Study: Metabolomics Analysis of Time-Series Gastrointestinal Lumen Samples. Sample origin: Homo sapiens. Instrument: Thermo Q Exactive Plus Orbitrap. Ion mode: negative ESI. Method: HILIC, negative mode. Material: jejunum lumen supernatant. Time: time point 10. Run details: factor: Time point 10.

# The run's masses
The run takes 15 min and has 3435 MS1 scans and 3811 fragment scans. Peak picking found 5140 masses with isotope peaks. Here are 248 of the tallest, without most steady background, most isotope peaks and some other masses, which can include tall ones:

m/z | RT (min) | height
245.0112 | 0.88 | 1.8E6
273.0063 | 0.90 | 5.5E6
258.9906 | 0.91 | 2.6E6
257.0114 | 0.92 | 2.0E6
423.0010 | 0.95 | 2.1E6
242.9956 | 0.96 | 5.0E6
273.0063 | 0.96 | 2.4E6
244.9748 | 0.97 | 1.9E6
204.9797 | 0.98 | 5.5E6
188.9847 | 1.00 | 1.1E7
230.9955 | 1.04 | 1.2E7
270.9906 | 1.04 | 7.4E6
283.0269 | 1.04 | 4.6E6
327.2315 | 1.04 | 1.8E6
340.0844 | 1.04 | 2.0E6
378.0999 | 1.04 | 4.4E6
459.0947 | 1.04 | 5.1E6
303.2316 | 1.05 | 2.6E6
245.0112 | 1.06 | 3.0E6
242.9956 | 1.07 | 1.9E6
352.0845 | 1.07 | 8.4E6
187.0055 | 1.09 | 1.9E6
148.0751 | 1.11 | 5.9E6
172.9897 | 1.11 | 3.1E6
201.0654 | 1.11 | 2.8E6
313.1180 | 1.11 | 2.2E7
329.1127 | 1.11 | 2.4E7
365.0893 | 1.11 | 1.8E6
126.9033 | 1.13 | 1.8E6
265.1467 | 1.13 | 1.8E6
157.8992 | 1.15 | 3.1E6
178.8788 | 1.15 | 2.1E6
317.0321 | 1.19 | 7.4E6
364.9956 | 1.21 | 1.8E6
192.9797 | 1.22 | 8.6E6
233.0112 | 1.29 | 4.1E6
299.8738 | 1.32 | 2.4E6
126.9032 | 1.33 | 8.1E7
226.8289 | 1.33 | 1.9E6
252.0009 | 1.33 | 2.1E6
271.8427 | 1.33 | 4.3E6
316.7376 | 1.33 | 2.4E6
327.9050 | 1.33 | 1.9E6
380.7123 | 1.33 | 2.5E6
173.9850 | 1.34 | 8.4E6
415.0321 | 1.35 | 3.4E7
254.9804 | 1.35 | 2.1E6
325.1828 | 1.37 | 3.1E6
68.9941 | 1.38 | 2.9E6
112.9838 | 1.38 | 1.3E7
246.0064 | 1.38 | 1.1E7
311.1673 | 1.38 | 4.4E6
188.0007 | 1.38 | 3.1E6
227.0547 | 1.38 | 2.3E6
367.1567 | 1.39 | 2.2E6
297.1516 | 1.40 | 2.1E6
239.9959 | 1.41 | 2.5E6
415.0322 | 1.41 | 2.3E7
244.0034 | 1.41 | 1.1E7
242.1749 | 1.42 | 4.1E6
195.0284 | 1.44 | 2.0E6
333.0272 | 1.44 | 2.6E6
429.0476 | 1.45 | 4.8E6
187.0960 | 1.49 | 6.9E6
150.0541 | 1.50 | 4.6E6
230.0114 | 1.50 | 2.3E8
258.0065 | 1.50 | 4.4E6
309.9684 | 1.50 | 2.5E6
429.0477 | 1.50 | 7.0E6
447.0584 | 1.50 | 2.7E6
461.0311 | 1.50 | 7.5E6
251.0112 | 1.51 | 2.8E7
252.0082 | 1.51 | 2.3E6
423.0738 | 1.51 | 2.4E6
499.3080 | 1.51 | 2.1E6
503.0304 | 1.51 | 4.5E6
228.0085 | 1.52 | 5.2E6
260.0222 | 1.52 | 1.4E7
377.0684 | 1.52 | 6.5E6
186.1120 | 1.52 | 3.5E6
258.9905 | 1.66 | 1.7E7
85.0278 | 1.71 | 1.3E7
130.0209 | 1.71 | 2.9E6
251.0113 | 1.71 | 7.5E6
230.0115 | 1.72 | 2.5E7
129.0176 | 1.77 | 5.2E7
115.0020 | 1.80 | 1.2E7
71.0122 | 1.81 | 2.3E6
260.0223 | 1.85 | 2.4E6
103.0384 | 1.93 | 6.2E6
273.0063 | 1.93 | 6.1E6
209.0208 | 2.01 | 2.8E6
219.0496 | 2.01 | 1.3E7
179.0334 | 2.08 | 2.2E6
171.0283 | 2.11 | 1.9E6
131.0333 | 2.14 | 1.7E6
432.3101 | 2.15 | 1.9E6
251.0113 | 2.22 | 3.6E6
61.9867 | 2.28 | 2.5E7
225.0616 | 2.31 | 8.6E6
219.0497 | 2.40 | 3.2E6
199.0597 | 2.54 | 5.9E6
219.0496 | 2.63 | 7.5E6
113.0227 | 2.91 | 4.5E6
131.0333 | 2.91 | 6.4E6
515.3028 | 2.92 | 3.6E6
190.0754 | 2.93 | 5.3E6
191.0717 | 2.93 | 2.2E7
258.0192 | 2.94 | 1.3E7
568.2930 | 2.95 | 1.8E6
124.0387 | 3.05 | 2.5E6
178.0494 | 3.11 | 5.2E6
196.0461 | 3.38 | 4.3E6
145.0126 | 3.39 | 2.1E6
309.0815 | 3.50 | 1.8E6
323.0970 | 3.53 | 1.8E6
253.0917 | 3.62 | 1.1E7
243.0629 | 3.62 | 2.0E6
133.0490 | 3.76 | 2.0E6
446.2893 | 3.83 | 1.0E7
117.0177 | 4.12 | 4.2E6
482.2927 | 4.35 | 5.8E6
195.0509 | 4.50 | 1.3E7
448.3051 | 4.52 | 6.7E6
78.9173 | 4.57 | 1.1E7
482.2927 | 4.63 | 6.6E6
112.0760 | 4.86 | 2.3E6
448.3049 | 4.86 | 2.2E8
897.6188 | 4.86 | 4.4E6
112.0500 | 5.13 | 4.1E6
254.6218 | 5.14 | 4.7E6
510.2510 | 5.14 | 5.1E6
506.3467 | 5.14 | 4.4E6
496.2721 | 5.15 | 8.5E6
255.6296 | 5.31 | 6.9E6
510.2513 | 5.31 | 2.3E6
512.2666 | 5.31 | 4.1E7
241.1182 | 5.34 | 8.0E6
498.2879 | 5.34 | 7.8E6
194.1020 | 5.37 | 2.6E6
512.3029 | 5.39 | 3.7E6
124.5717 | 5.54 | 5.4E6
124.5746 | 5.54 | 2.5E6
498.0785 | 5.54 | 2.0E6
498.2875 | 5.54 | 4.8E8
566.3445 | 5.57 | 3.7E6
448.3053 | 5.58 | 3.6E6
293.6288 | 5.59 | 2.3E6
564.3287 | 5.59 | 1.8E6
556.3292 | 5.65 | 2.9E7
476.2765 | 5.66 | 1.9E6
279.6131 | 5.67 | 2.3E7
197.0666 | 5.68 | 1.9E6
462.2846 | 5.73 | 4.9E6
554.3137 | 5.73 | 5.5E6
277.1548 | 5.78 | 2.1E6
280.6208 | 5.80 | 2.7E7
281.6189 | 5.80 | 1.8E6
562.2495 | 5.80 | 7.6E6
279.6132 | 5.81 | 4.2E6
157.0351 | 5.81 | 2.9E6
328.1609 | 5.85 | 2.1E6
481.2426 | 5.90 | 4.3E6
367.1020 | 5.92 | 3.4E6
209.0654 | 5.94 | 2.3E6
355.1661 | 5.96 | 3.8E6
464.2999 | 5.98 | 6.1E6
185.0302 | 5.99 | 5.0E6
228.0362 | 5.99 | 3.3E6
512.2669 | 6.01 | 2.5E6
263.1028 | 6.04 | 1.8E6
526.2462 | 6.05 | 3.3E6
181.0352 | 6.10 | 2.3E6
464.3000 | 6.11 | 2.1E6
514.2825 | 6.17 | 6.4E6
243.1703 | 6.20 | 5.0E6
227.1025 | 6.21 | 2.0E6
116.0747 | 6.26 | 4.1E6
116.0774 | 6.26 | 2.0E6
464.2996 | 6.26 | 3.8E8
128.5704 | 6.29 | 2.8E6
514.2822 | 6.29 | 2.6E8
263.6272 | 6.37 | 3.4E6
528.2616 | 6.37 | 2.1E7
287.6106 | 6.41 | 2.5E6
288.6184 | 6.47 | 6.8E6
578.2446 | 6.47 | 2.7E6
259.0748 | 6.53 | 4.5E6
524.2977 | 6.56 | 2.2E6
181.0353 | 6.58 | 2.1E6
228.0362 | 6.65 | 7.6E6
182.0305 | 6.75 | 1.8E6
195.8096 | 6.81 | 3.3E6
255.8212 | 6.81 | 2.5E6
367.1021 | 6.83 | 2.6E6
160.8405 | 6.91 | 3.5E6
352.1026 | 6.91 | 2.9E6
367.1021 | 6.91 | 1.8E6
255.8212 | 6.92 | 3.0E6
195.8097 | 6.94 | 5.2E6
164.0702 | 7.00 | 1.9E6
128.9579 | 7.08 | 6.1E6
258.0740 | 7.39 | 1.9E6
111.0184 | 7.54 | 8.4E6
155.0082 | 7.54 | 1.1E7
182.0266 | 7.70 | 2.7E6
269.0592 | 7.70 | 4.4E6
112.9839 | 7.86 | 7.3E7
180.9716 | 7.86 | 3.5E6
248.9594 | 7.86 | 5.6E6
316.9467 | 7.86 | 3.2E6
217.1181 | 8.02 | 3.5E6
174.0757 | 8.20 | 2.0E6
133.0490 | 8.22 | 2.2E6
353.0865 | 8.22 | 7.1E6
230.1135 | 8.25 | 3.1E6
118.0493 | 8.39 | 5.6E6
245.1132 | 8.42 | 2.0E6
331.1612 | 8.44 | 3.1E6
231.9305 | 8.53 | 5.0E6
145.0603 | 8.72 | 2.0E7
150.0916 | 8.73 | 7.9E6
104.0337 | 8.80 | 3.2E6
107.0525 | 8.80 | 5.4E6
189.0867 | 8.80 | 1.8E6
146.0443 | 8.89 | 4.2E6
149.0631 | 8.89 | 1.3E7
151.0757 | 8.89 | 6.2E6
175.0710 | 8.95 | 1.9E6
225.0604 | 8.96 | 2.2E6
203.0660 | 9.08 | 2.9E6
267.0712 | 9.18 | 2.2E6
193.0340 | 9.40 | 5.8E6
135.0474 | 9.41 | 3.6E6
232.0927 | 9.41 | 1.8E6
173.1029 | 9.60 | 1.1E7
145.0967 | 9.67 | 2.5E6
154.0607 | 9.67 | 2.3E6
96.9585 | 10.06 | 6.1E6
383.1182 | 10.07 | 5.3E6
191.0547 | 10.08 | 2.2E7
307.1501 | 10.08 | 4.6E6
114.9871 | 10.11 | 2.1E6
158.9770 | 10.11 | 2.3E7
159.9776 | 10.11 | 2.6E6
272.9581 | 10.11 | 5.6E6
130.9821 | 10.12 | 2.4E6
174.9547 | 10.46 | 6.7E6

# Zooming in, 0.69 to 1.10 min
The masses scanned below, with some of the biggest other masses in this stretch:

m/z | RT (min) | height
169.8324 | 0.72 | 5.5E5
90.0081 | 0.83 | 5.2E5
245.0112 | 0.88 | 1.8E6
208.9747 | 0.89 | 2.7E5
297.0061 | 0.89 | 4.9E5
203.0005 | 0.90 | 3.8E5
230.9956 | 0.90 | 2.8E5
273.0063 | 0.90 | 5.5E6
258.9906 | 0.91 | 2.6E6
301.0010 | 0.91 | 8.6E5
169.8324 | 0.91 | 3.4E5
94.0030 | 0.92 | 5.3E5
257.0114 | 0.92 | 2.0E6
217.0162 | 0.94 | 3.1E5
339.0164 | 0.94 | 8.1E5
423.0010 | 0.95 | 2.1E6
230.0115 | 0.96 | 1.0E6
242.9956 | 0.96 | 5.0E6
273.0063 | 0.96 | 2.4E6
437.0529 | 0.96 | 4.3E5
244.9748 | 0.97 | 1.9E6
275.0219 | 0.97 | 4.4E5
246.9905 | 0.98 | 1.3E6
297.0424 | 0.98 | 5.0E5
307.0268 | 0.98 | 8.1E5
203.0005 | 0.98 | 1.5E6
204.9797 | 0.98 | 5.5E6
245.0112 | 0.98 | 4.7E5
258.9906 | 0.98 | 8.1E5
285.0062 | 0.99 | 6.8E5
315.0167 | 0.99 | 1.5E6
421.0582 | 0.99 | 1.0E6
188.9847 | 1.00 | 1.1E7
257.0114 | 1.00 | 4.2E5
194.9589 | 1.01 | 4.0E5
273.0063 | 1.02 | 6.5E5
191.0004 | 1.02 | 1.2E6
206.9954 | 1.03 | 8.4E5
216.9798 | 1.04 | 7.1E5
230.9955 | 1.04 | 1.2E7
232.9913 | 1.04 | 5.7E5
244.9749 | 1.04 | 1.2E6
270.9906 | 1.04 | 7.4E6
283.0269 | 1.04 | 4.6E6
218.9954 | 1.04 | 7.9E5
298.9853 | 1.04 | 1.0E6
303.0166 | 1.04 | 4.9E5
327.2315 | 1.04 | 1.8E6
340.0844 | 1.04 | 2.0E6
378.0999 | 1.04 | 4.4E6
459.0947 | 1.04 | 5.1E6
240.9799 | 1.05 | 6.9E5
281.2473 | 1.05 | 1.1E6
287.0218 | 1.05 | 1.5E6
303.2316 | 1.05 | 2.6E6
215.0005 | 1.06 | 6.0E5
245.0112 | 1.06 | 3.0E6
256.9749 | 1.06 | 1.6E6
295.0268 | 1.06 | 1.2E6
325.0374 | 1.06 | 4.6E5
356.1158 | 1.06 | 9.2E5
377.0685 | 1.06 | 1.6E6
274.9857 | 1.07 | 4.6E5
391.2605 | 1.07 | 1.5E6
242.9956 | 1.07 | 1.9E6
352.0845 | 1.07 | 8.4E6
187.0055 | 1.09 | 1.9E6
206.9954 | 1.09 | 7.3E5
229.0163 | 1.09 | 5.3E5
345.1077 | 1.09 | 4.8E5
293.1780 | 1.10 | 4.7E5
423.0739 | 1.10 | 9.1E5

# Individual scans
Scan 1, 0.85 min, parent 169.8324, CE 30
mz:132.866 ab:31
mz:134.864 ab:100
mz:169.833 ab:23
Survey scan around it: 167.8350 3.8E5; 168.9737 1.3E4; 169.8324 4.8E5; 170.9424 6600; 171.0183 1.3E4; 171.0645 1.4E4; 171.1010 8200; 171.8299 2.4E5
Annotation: Likely inorganic or metal-containing ion. This scan alone may not settle the call.

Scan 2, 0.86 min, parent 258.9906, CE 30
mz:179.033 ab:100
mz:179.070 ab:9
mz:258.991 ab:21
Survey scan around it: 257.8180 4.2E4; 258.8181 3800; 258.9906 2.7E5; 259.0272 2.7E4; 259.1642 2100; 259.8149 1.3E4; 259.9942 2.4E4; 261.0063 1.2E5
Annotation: Likely formula C9H8O7S ([M-H]-, ion C9H7O7S-).
Peak formulas, by exact mass: 179.033 C9H7O4- loss of SO3 | 258.991 C9H7O7S- (precursor)

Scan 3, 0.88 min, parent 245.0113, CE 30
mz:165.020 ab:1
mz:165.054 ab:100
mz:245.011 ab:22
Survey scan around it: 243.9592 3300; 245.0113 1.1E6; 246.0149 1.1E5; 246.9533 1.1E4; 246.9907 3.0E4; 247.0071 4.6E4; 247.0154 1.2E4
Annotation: Likely formula C9H10O6S ([M-H]-, ion C9H9O6S-).
Possible structures for C9H10O6S [M-H]- (probability): 12% Paeonol sulfate, COc1ccc(C(C)=O)c(OS(=O)(=O)O)c1 | 88% other
Peak formulas, by exact mass: 165.054 C9H9O3- loss of SO3 | 245.011 C9H9O6S- (precursor)

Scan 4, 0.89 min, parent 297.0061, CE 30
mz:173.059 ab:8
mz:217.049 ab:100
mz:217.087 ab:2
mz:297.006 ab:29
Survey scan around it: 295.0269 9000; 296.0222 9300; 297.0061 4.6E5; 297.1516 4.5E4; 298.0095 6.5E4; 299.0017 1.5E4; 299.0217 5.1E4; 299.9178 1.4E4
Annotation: Likely formula C12H10O7S ([M-H]-, ion C12H9O7S-).
Peak formulas, by exact mass: 173.059 C11H9O2- | 217.049 C12H9O4- loss of SO3 | 297.006 C12H9O7S- (precursor)

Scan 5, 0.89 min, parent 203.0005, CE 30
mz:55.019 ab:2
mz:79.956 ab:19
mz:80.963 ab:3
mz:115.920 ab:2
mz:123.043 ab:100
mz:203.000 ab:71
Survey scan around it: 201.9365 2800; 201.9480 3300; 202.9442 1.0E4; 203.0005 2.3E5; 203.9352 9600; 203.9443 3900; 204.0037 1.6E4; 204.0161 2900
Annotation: Likely formula C7H8O5S ([M-H]-, ion C7H7O5S-).
Peak formulas, by exact mass: 123.043 C7H7O2- loss of SO3 | 203.000 C7H7O5S- (precursor)

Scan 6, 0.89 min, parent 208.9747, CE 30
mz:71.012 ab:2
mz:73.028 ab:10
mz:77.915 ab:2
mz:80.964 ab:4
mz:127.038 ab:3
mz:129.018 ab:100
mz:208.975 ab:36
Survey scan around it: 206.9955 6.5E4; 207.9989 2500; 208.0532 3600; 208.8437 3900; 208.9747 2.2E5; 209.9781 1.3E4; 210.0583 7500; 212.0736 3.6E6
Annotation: Likely formula C5H6O7S ([M-H]-, ion C5H5O7S-).
Peak formulas, by exact mass: 80.964 HO3S- | 129.018 C5H5O4- loss of SO3 | 208.975 C5H5O7S- (precursor)

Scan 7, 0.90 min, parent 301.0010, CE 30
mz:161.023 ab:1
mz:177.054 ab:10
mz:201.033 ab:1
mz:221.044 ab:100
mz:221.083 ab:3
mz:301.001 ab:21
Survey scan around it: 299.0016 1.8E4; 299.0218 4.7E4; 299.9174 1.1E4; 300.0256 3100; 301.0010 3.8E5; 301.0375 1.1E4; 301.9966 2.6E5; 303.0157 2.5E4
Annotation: The ion is C11H9O8S-.
Peak formulas, by exact mass: 177.054 C10H9O3- | 221.044 C11H9O5- loss of SO3 | 301.001 C11H9O8S- (precursor)

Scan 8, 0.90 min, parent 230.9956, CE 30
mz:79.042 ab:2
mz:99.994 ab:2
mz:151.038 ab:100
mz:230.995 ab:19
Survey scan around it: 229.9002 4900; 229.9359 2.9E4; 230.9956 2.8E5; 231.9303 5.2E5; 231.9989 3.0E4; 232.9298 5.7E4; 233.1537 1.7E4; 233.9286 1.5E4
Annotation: Likely formula C8H8O6S ([M-H]-, ion C8H7O6S-).
Possible structures for C8H8O6S [M-H]- (probability): 12% 2,4-Dihydroxyacetophenone 5-sulfate, CC(=O)c1ccc(O)cc1OS(=O)(=O)O | 3% 2-(2,3-dihydroxyphenyl)ethenyl hydrogen sulfate, O=S(=O)(O)OC=Cc1cccc(O)c1O | 3% 2-hydroxy-5-methoxycarbonylbenzenesulfonic acid, COC(=O)c1ccc(O)c(S(=O)(=O)O)c1 | 82% other
Peak formulas, by exact mass: 151.038 C8H7O3- loss of SO3 | 230.995 C8H7O6S- (precursor)

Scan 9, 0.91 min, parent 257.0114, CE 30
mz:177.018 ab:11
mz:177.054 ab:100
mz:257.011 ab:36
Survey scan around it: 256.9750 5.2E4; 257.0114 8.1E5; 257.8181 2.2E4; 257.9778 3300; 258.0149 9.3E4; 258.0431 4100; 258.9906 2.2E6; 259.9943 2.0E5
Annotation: Likely formula C10H10O6S ([M-H]-, ion C10H9O6S-).
Peak formulas, by exact mass: 177.018 C9H5O4- loss of CH4O2S | 177.054 C10H9O3- loss of SO3 | 257.011 C10H9O6S- (precursor)

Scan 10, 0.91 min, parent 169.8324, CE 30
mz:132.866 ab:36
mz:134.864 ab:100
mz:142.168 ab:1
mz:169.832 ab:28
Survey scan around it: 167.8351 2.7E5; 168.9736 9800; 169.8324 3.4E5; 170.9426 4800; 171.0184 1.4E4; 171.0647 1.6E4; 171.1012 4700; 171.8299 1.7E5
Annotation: Likely inorganic or metal-containing ion. This scan alone may not settle the call.

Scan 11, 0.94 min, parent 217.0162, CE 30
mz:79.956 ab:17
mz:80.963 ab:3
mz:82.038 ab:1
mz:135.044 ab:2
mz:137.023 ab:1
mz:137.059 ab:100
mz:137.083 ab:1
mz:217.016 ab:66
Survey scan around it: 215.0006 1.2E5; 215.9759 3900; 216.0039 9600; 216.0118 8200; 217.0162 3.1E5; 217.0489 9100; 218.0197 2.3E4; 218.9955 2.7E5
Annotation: Likely formula C8H10O5S ([M-H]-, ion C8H9O5S-). Likely class: Organic sulfuric acids and derivatives.
Possible structures for C8H10O5S [M-H]- (probability): 39% 2-methoxy-4-methylphenol sulfate, COc1cc(C)ccc1OS(=O)(=O)O | 61% other
Peak formulas, by exact mass: 137.059 C8H9O2- loss of SO3 | 217.016 C8H9O5S- (precursor)

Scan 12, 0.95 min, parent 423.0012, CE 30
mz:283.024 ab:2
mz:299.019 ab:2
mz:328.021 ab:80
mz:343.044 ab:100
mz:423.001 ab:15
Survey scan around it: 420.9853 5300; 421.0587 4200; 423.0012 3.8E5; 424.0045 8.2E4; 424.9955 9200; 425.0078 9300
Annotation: Likely formula C17H12O11S ([M-H]-, ion C17H11O11S-).
Peak formulas, by exact mass: 343.044 C17H11O8- loss of SO3 | 423.001 C17H11O11S- (precursor)

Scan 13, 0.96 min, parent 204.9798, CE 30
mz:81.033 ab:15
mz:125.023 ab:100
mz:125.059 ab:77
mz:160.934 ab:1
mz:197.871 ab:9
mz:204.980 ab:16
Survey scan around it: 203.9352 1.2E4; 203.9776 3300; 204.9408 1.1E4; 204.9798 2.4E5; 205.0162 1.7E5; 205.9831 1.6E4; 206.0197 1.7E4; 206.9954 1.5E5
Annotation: Likely formula C6H6O6S ([M-H]-, ion C6H5O6S-). Likely class: Organic sulfuric acids and derivatives.
Peak formulas, by exact mass: 81.033 C5H5O- | 125.023 C6H5O3- loss of SO3 | 204.980 C6H5O6S- (precursor)

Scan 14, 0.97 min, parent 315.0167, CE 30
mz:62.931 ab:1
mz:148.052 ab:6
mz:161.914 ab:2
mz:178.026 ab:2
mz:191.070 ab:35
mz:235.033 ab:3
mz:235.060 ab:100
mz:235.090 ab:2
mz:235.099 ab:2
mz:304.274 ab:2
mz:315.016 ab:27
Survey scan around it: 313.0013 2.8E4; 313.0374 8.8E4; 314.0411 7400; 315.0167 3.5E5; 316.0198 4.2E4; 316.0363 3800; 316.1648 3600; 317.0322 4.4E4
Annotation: Likely formula C12H12O8S ([M-H]-, ion C12H11O8S-).
Peak formulas, by exact mass: 191.070 C11H11O3- | 235.060 C12H11O5- loss of SO3 | 315.016 C12H11O8S- (precursor)

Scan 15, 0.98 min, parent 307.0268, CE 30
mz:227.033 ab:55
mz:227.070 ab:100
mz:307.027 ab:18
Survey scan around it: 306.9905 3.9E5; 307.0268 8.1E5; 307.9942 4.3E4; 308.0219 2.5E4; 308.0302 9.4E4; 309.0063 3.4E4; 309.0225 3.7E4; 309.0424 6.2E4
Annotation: Likely formula C14H12O6S ([M-H]-, ion C14H11O6S-).
Possible structures for C14H12O6S [M-H]- (probability): 8% Sulisobenzone, COc1cc(O)c(C(=O)c2ccccc2)cc1S(=O)(=O)O | 7% COc1ccc(C(=O)c2ccc(OS(=O)(=O)O)cc2)cc1 (in silico) | 4% Resveratrol 3-sulfate, O=S(=O)(O)Oc1cc(O)cc(C=Cc2ccc(O)cc2)c1 | 81% other
Peak formulas, by exact mass: 227.033 C13H7O4- loss of CH4O2S | 227.070 C14H11O3- loss of SO3 | 307.027 C14H11O6S- (precursor)

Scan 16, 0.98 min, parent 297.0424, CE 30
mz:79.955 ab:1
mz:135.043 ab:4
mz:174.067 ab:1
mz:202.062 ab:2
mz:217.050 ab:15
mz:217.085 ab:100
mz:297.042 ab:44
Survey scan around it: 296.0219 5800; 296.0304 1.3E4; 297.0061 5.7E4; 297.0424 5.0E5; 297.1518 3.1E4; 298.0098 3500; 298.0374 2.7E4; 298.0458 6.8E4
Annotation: Likely formula C13H14O6S ([M-H]-, ion C13H13O6S-).
Peak formulas, by exact mass: 217.085 C13H13O3- loss of SO3 | 297.042 C13H13O6S- (precursor)

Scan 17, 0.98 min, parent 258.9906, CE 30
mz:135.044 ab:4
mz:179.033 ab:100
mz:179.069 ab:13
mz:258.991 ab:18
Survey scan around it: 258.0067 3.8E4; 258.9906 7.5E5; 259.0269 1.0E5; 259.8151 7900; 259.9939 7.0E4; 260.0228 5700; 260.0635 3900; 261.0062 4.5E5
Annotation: Likely formula C9H8O7S ([M-H]-, ion C9H7O7S-).
Possible structures for C9H8O7S [M-H]- (probability): 17% caffeic acid 3-sulfate, O=C(O)C=Cc1ccc(O)c(OS(=O)(=O)O)c1 | 17% Caffeic acid 4-O-sulfate, O=C(O)C=Cc1ccc(OS(=O)(=O)O)c(O)c1 | 66% other
Peak formulas, by exact mass: 179.033 C9H7O4- loss of SO3 | 258.991 C9H7O7S- (precursor)

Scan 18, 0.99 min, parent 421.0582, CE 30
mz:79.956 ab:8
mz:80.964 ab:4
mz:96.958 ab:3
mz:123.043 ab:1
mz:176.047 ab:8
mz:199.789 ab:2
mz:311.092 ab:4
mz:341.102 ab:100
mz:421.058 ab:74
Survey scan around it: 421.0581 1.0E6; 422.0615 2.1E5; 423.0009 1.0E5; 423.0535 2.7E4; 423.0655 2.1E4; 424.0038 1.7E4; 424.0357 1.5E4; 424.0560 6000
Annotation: Likely formula C19H18O9S ([M-H]-, ion C19H17O9S-).
Peak formulas, by exact mass: 80.964 HO3S- | 341.102 C19H17O6- loss of SO3 | 421.058 C19H17O9S- (precursor)

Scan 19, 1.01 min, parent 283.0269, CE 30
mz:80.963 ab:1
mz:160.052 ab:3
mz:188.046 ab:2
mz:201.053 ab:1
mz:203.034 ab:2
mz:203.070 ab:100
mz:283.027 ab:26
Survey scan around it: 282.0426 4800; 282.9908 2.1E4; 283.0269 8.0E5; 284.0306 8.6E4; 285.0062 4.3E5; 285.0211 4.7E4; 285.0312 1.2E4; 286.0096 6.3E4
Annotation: Likely formula C12H12O6S ([M-H]-, ion C12H11O6S-).
Peak formulas, by exact mass: 203.070 C12H11O3- loss of SO3 | 283.027 C12H11O6S- (precursor)

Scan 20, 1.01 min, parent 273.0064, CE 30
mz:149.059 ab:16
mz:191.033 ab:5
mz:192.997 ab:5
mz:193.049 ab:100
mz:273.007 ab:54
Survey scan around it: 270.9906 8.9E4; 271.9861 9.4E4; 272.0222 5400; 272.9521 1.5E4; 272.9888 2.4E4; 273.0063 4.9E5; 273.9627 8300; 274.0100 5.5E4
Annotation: Likely formula C10H10O7S ([M-H]-, ion C10H9O7S-).
Peak formulas, by exact mass: 149.059 C9H9O2- | 191.033 C10H7O4- loss of H2O3S | 193.049 C10H9O4- loss of SO3 | 273.007 C10H9O7S- (precursor)

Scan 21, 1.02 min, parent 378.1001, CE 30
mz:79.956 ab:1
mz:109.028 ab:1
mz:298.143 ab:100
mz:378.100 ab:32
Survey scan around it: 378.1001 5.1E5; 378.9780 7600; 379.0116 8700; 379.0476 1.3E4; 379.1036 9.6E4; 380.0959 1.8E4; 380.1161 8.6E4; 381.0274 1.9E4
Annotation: Likely formula C18H21NO6S ([M-H]-, ion C18H20NO6S-).
Peak formulas, by exact mass: 298.143 C18H20NO3- loss of SO3 | 378.100 C18H20NO6S- (precursor)

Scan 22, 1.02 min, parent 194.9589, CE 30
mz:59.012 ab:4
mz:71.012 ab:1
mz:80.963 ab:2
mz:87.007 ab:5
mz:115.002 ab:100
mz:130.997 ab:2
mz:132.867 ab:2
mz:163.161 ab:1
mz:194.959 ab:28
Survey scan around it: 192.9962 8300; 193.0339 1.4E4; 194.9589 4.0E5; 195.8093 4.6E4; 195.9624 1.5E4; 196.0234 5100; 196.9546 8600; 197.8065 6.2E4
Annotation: Ion formula probably C4H3O7S-.
Peak formulas, by exact mass: 87.007 C3H3O3- | 115.002 C4H3O4- loss of SO3 | 194.959 C4H3O7S- (precursor)

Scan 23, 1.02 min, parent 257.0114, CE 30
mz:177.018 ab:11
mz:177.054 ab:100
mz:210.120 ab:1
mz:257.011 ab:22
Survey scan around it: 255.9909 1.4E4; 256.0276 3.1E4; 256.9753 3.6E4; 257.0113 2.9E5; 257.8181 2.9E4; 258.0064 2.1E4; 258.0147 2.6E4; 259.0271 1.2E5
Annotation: Likely formula C10H10O6S ([M-H]-, ion C10H9O6S-).
Peak formulas, by exact mass: 177.018 C9H5O4- loss of CH4O2S | 177.054 C10H9O3- loss of SO3 | 257.011 C10H9O6S- (precursor)

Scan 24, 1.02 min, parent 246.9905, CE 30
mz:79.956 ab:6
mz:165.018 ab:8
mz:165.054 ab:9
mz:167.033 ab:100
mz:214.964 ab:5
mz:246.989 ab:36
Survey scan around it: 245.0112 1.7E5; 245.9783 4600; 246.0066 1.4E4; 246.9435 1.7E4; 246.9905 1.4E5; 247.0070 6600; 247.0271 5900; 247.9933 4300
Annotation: Ion formula probably C8H7O7S-.
Peak formulas, by exact mass: 165.018 C8H5O4- loss of H2O3S | 167.033 C8H7O4- loss of SO3 | 246.989 C8H7O7S- (precursor)

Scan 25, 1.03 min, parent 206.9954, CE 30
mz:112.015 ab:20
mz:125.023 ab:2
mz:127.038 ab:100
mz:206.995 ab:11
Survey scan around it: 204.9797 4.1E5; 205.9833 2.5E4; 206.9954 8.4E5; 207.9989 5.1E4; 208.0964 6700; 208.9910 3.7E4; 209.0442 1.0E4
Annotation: The ion is C6H7O6S-. This ion alone may not settle the call.
Peak formulas, by exact mass: 112.015 C5H4O3-• | 127.038 C6H7O3- loss of SO3 | 206.995 C6H7O6S- (precursor)

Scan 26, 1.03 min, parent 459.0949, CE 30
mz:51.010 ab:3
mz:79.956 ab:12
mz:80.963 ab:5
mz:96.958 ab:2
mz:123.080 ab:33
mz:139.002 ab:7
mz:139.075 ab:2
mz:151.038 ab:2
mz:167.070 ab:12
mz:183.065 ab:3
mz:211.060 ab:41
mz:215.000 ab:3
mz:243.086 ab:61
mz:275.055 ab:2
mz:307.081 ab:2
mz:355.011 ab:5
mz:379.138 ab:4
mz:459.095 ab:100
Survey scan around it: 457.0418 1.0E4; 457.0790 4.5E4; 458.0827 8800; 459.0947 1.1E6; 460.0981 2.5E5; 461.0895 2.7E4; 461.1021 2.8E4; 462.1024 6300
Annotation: Likely formula C19H24O11S ([M-H]-, ion C19H23O11S-).
Peak formulas, by exact mass: 80.963 HO3S- | 123.080 C8H11O- | 139.075 C8H11O2- | 167.070 C9H11O3- | 183.065 C9H11O4- | 211.060 C10H11O5- | 215.000 C8H7O5S- | 243.086 C11H15O6- | 355.011 C14H11O9S- | 379.138 C19H23O8- loss of SO3 | 459.095 C19H23O11S- (precursor)

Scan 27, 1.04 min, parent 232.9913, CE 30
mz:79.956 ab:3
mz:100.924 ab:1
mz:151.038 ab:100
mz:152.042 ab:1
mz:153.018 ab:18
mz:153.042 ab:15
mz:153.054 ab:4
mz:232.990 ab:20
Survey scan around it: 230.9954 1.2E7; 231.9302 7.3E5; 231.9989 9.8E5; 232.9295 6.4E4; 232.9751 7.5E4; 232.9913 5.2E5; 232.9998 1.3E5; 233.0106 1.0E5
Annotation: Ion formula probably C8H7O6S-. The selected precursor is its M+2 isotope peak.

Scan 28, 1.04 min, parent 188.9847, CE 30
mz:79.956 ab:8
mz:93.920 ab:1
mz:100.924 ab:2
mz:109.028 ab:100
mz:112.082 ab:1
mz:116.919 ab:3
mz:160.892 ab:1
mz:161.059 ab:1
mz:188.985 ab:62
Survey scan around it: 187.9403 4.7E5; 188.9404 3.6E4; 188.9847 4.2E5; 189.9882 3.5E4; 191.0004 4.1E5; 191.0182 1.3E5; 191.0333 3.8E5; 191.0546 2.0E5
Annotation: Likely formula C6H6O5S ([M-H]-, ion C6H5O5S-).
Possible structures for C6H6O5S [M-H]- (probability): 33% Pyrocatechol sulfate, O=S(=O)(O)Oc1ccccc1O | 5% Quinol sulfate, O=S(=O)(O)Oc1ccc(O)cc1 | 62% other
Peak formulas, by exact mass: 109.028 C6H5O2- loss of SO3 | 188.985 C6H5O5S- (precursor)

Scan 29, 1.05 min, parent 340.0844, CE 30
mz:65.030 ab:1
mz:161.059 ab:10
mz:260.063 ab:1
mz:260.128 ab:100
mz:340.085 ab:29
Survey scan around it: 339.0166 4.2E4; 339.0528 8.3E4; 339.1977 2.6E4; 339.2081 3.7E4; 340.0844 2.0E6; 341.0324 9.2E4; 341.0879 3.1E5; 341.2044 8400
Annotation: Likely formula C15H19NO6S ([M-H]-, ion C15H18NO6S-).
Peak formulas, by exact mass: 161.059 C10H9O2- | 260.128 C15H18NO3- loss of SO3 | 340.085 C15H18NO6S- (precursor)

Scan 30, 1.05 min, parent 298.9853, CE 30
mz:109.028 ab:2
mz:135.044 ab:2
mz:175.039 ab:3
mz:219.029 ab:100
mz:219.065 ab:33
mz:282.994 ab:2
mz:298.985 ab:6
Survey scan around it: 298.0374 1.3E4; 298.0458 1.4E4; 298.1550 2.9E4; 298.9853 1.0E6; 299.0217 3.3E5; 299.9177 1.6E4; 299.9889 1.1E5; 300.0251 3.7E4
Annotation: Likely formula C11H8O8S ([M-H]-, ion C11H7O8S-).
Peak formulas, by exact mass: 219.029 C11H7O5- loss of SO3 | 298.985 C11H7O8S- (precursor)

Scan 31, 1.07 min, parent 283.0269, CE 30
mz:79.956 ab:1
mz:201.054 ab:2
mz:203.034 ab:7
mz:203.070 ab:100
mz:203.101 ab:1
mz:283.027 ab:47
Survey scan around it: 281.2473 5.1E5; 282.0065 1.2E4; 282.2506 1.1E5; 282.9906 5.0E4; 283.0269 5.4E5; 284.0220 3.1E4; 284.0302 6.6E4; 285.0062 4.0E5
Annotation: Likely formula C12H12O6S ([M-H]-, ion C12H11O6S-).
Peak formulas, by exact mass: 203.034 C11H7O4- loss of CH4O2S | 203.070 C12H11O3- loss of SO3 | 283.027 C12H11O6S- (precursor)

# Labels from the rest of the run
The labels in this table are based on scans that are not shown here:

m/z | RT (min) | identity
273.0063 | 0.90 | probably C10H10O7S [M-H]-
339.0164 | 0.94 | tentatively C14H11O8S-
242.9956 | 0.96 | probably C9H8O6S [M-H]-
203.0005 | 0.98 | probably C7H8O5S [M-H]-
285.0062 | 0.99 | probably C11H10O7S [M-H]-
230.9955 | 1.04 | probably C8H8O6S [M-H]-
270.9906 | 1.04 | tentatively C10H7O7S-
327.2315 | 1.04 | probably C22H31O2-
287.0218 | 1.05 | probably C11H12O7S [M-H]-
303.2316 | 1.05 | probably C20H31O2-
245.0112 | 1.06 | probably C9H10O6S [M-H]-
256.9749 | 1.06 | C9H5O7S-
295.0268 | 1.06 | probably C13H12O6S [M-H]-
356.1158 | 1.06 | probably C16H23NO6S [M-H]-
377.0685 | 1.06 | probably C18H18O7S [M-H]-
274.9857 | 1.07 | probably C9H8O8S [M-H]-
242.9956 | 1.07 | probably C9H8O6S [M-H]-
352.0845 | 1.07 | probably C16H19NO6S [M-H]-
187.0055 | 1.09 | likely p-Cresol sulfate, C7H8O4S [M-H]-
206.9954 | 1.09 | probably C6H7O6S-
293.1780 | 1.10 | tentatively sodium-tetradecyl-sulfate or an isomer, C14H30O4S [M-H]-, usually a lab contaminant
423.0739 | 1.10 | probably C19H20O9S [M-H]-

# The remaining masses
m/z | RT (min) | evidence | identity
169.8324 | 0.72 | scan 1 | probably an inorganic or metal-containing ion
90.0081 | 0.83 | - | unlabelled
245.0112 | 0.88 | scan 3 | probably C9H10O6S [M-H]-
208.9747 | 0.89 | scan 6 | probably C5H6O7S [M-H]-
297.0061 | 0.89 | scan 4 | probably C12H10O7S [M-H]-
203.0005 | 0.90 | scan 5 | probably C7H8O5S [M-H]-
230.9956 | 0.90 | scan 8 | probably C8H8O6S [M-H]-
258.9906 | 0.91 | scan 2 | probably C9H8O7S [M-H]-
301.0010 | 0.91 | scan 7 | C11H9O8S-
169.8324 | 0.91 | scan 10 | probably an inorganic or metal-containing ion
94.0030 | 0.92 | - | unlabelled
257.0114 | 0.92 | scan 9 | probably C10H10O6S [M-H]-
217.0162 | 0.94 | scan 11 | probably C8H10O5S [M-H]-
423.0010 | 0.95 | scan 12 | probably C17H12O11S [M-H]-
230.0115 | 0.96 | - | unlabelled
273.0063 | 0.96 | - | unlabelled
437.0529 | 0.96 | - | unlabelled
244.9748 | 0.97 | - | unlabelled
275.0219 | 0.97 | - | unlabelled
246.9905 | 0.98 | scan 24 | tentatively C8H7O7S-
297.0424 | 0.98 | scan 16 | probably C13H14O6S [M-H]-
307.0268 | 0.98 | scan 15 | probably C14H12O6S [M-H]-
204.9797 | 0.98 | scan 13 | probably C6H6O6S [M-H]-
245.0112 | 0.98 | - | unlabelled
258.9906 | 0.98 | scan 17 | probably C9H8O7S [M-H]-
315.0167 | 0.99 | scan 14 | probably C12H12O8S [M-H]-
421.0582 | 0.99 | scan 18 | probably C19H18O9S [M-H]-
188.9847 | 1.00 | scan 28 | probably C6H6O5S [M-H]-
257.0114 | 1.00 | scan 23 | probably C10H10O6S [M-H]-
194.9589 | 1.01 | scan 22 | tentatively C4H3O7S-
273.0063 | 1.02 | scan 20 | probably C10H10O7S [M-H]-
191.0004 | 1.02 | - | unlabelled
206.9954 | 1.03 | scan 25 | probably C6H7O6S-
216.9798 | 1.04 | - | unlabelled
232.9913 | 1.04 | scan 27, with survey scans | probably an isotope peak of 230.9955
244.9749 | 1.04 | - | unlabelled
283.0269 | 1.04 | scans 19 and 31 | probably C12H12O6S [M-H]-
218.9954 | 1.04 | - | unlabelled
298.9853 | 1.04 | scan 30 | probably C11H8O8S [M-H]-
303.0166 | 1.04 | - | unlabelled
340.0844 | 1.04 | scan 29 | probably C15H19NO6S [M-H]-
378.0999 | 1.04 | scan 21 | probably C18H21NO6S [M-H]-
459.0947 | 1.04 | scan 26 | probably C19H24O11S [M-H]-
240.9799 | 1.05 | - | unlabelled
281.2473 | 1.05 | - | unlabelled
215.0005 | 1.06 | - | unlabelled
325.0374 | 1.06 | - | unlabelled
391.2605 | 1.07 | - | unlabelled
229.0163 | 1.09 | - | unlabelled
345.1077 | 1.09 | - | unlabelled